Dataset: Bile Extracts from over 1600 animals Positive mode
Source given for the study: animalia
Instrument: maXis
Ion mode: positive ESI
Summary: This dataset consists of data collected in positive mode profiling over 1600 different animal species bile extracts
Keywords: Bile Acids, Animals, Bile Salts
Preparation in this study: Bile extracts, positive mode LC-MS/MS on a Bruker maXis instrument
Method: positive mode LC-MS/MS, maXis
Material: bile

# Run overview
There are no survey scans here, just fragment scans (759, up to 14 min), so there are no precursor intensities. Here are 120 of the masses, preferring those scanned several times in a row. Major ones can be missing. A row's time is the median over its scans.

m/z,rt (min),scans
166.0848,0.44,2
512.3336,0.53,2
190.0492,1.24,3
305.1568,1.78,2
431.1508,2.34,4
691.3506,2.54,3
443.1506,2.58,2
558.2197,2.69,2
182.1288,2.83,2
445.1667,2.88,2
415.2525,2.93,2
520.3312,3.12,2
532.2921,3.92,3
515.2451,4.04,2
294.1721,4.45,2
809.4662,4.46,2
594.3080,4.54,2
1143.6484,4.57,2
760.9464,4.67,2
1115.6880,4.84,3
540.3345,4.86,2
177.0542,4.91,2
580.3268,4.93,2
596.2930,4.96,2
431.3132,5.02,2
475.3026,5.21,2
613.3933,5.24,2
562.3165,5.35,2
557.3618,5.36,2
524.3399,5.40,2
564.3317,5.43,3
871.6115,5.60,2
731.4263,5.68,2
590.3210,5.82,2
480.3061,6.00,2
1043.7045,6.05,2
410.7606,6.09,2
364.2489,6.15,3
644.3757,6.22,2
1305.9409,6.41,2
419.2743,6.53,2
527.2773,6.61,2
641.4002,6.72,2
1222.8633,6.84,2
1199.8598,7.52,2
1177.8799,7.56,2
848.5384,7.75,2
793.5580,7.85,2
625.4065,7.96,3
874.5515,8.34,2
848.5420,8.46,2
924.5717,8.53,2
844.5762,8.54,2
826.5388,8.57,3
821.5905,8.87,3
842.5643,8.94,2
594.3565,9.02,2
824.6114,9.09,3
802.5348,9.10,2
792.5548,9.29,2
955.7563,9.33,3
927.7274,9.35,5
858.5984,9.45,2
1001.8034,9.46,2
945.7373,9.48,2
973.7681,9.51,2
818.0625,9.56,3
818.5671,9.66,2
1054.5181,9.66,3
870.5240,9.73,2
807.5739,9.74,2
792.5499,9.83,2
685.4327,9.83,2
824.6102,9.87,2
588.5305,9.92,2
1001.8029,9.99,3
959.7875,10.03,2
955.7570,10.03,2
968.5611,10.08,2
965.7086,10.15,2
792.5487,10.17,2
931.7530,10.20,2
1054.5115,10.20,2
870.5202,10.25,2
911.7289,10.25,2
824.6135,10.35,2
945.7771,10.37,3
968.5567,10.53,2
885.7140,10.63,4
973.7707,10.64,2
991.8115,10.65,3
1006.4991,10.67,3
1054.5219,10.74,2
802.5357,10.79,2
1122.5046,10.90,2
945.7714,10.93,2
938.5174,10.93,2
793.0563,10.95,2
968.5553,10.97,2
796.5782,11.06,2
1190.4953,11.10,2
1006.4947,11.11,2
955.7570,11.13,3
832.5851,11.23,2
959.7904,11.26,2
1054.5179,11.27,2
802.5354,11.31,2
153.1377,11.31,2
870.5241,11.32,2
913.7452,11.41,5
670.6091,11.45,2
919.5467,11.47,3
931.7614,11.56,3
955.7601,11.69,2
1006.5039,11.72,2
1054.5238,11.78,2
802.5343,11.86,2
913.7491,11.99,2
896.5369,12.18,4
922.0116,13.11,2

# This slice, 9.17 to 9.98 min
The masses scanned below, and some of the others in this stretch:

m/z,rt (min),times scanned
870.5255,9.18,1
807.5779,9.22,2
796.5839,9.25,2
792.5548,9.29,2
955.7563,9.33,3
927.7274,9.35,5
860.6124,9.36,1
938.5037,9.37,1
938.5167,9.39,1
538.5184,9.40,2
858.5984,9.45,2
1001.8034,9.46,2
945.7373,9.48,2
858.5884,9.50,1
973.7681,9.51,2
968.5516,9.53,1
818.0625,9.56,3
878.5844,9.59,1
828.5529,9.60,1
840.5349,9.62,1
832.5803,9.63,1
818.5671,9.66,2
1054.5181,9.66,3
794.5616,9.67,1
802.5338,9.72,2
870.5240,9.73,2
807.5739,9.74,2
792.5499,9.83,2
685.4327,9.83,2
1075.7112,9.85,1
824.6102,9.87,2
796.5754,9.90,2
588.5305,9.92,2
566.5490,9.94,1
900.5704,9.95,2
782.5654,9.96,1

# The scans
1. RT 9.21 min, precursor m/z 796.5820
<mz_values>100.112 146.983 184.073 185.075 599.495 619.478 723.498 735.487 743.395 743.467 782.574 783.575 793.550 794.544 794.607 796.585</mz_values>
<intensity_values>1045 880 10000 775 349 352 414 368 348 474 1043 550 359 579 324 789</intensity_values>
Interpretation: C45H83NO8P+; most likely C45H82NO8P as [M+H]+. No structure assigned. Confidence 0.98. Class: Glycerophospholipids.

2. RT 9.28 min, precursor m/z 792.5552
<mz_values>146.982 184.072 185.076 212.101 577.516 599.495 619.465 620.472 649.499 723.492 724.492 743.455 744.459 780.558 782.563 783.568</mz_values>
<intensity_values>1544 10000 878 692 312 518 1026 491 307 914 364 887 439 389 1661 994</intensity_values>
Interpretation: Best ion formula, uncertain: C45H79NO8P+.

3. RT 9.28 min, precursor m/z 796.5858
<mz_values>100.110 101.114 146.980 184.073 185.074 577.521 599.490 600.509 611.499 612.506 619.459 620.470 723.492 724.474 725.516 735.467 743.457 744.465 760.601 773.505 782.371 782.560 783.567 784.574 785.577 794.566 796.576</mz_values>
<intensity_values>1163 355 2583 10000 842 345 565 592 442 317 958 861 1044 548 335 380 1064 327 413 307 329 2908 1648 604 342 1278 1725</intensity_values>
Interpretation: C45H83NO8P+; most likely C45H82NO8P as [M+H]+. No structure assigned. Confidence 0.80. Class: Glycerophospholipids.

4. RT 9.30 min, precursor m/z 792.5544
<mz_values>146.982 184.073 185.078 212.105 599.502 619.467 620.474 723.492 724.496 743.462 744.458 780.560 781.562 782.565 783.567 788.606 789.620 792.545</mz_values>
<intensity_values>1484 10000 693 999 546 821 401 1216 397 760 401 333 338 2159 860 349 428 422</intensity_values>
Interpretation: Best ion formula, uncertain: C45H79NO8P+.

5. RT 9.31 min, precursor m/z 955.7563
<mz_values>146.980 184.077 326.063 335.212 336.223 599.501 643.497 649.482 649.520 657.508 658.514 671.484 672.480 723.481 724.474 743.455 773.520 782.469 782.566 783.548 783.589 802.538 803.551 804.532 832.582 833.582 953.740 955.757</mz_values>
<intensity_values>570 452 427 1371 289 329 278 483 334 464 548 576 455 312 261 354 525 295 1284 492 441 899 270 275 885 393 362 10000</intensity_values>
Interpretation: Best ion formula, uncertain: C57H104NaO9+. The call may need more than this one scan.

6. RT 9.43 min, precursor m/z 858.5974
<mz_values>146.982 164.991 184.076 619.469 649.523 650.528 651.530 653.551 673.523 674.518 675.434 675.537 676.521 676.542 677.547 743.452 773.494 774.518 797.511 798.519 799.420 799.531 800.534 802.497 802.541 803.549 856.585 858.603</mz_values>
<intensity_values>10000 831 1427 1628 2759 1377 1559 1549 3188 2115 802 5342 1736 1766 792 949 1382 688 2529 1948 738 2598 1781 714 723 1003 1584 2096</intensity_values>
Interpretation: Likely the lipid PC 40:5 (C48H86NO8P, [M+Na]+). Confidence 0.74.

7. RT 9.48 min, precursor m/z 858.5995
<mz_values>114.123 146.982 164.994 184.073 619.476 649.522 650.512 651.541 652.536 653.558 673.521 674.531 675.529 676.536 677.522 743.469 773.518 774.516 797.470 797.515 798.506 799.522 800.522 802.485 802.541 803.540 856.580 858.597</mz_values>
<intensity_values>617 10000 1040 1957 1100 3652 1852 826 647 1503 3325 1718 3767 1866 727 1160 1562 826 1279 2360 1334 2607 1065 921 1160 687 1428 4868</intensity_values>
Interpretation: Losses from the precursor: C4H8 to 802.541. Tentatively the lipid PC 40:5 (C48H86NO8P, [M+Na]+). A better scan would help confirm this. Confidence 0.68.

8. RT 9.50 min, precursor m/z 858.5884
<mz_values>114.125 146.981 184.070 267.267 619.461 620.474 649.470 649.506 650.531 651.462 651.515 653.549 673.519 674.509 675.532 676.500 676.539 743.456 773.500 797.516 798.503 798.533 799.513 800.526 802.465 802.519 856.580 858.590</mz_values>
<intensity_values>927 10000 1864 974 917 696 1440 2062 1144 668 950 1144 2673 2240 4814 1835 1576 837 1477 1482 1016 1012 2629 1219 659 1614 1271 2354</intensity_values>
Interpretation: Losses from the precursor: C3H9N to 799.513. Tentatively the lipid PC 40:5 (C48H86NO8P, [M+Na]+). A better scan would help confirm this. Confidence 0.65.

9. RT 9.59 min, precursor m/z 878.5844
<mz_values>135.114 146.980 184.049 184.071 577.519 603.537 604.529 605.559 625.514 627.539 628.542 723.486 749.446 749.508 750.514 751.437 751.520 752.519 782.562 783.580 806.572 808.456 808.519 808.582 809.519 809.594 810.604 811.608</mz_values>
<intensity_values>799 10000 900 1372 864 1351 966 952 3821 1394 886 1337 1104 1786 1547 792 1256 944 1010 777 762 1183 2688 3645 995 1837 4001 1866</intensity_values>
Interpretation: Best ion formula, uncertain: C47H86NNaO10P+. Another ion of the same compound would help confirm this. Confidence 0.53.

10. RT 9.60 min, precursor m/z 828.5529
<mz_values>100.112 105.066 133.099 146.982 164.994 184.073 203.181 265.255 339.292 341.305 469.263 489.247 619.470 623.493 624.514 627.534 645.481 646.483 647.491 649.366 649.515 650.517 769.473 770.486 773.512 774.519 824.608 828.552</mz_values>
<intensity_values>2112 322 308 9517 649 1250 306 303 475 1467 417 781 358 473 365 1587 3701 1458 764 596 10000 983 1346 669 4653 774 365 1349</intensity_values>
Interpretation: Fragments: 769.473 C43H71NaO8P+, 341.305 C21H41O3+, 146.982 C2H5NaO4P+, 100.112 C6H14N+. Best ion formula, uncertain: C46H80NNaO8P+. Confidence 0.53.

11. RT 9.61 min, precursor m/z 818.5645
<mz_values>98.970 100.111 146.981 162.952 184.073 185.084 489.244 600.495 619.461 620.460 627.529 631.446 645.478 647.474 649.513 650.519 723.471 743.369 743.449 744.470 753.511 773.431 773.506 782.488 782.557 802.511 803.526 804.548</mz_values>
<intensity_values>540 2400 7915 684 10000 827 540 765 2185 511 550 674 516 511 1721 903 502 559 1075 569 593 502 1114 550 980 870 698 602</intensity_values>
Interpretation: Losses from the precursor: C2H7N to 773.506. C47H81NO8P+; most likely C47H82NO9P as [M+H-H2O]+. No structure assigned. Confidence 0.74. Class: Glycerophospholipids.

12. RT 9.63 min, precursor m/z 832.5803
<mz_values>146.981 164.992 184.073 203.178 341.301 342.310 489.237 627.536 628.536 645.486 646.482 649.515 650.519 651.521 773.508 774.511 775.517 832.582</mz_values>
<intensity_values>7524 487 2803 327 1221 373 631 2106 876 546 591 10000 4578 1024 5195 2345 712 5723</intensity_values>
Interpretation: Losses from the precursor: C3H9N to 773.508. Fragment formulas: 773.508 C43H75NaO8P+, 628.536 C35H76NNaO4P+, 489.237 C25H39NaO6P+, 146.981 C2H5NaO4P+. Best ion formula, uncertain: C46H84NNaO8P+. Confidence 0.61. Class: Glycerophospholipids.

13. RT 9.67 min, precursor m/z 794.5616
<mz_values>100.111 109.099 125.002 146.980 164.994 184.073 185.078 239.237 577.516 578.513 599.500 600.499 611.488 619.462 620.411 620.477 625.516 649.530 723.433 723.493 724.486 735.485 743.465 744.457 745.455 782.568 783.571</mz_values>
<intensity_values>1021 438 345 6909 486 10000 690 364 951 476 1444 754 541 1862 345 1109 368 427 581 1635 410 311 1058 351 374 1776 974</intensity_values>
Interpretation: Assigned ions: 723.493 C41H72O8P+, 620.477 C37H67NO4P+, 600.499 C38H66NO4+, 599.500 C39H67O4+, 577.516 C37H69O4+, 100.111 C6H14N+. Best ion formula, uncertain: C45H81NO8P+.

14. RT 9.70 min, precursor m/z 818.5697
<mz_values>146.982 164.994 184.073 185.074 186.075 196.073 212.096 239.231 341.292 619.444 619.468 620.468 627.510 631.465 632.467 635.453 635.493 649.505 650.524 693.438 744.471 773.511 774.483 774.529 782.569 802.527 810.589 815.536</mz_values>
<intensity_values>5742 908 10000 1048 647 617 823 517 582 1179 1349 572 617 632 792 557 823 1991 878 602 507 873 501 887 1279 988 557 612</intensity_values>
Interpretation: Best ion formula, uncertain: C47H81NO8P+.

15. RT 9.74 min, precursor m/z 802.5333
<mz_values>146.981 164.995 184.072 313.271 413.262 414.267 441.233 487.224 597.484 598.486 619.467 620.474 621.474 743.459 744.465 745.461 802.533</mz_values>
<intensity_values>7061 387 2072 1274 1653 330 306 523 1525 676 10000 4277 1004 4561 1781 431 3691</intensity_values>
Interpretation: C44H78NNaO8P+; most likely C44H78NO8P as [M+Na]+. No structure assigned. Confidence 0.94. Class: Glycerophospholipids.

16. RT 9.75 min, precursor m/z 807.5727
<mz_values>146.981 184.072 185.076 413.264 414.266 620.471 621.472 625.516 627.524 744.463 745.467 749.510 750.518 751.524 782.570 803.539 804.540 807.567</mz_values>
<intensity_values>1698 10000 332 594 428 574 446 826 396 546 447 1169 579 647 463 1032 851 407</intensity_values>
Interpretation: Likely the lipid PC 38:6 (C46H80NO8P, [M+H]+). What was isolated is the M+1 isotope of that ion. Confidence 0.72.

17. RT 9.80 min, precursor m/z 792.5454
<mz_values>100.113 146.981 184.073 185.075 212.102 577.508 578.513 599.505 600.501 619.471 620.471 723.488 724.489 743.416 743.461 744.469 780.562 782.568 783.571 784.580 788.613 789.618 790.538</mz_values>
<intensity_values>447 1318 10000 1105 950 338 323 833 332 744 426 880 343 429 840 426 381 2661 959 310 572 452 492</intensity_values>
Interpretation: Best ion formula, uncertain: C45H79NO8P+.

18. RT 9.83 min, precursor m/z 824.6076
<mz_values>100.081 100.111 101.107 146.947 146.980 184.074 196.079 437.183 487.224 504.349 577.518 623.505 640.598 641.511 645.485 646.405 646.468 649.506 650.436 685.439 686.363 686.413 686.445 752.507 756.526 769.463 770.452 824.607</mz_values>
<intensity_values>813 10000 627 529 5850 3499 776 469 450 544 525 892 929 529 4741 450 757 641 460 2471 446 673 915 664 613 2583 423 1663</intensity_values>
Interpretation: Low-mass fragments fit 101.107 C5H13N2+, 100.111 C6H14N+. Formula: undetermined. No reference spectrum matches.

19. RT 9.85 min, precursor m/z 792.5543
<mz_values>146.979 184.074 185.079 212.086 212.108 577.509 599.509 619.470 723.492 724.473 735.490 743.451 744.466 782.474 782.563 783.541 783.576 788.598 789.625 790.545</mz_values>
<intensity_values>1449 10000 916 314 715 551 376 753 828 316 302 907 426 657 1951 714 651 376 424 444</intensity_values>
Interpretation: Assigned product ions: 723.492 C41H72O8P+, 619.470 C34H68O7P+, 212.108 C14H14NO+. Best ion formula, uncertain: C45H79NO8P+.

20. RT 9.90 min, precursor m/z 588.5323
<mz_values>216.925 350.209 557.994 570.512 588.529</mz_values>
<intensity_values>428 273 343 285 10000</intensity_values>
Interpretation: Likely inorganic or metal-containing ion. A better scan would help confirm this. Confidence 0.78.

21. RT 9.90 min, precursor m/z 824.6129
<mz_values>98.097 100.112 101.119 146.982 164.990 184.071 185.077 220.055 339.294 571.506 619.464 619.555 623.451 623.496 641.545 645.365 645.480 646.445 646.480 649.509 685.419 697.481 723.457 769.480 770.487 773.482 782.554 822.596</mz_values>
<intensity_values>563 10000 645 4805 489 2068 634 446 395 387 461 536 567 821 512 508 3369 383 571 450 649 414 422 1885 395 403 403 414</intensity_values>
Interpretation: Best ion formula, uncertain: C47H87NO8P+.

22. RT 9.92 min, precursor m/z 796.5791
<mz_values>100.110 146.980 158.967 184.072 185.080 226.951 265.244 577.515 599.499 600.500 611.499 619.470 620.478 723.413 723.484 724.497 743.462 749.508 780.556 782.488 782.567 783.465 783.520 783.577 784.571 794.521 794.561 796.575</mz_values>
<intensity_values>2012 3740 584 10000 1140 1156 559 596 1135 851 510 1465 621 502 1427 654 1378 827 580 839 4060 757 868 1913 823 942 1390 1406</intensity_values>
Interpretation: Best ion formula, uncertain: C45H83NO8P+.

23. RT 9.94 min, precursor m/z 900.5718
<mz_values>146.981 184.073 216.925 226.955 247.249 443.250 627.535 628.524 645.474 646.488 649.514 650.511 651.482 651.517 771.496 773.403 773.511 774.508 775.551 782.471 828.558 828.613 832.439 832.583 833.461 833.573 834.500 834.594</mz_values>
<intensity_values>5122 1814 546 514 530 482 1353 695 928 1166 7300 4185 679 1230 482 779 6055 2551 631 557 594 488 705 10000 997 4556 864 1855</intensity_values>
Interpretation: Best ion formula, uncertain: C49H84NNaO10P+. Another ion of the same compound would help confirm this. Confidence 0.53.

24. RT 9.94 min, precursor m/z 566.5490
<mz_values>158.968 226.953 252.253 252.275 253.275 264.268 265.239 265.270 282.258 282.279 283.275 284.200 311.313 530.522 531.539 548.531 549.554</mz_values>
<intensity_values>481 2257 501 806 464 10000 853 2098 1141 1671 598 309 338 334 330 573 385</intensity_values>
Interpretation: The fragments point to ceramide: Cer 18:1;O2/18:0, C36H71NO3, [M+H]+. Double-bond positions are not determined.

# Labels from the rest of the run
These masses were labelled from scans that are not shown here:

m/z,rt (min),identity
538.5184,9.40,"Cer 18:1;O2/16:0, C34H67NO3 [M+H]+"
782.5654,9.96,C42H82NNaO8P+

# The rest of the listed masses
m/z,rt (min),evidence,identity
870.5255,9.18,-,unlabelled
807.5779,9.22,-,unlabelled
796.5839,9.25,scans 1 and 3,probably C45H82NO8P [M+H]+
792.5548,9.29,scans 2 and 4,tentatively C45H79NO8P+
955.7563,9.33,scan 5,tentatively C57H104NaO9+
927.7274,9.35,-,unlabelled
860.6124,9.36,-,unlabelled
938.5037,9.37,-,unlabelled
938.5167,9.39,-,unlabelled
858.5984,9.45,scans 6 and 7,"likely PC 40:5, C48H86NO8P [M+Na]+"
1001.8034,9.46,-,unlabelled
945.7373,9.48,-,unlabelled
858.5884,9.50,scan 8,"tentatively PC 40:5, C48H86NO8P [M+Na]+"
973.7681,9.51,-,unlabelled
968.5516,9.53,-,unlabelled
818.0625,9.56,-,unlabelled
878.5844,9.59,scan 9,tentatively C47H86NNaO10P+
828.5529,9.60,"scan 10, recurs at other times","tentatively C46H80NNaO8P+ (perhaps background, or a peak's tail)"
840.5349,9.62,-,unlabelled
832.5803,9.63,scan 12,tentatively C46H84NNaO8P+
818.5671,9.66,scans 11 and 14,probably C47H82NO9P [M+H-H2O]+
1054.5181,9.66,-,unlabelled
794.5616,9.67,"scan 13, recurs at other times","tentatively C45H81NO8P+ (perhaps background, or a peak's tail)"
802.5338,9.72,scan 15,probably C44H78NO8P [M+Na]+
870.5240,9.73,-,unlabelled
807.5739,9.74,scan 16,perhaps an isotope peak of C46H81NO8P+
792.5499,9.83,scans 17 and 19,tentatively C45H79NO8P+
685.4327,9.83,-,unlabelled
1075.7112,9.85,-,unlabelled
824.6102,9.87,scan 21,tentatively C47H87NO8P+
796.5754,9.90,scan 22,tentatively C45H83NO8P+
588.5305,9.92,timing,probably [M+Na]+ of the molecule that gives 566.5490 (Cer 18:1;O2/18:0)
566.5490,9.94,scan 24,"Cer 18:1;O2/18:0, C36H71NO3 [M+H]+"
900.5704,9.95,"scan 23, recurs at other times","tentatively C49H84NNaO10P+ (perhaps background, or a peak's tail)"

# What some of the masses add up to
- At 9.94 min, 2 masses probably come from one molecule, Cer 18:1;O2/18:0 (C36H71NO3): 566.5490 [M+H]+ and 588.5305 [M+Na]+.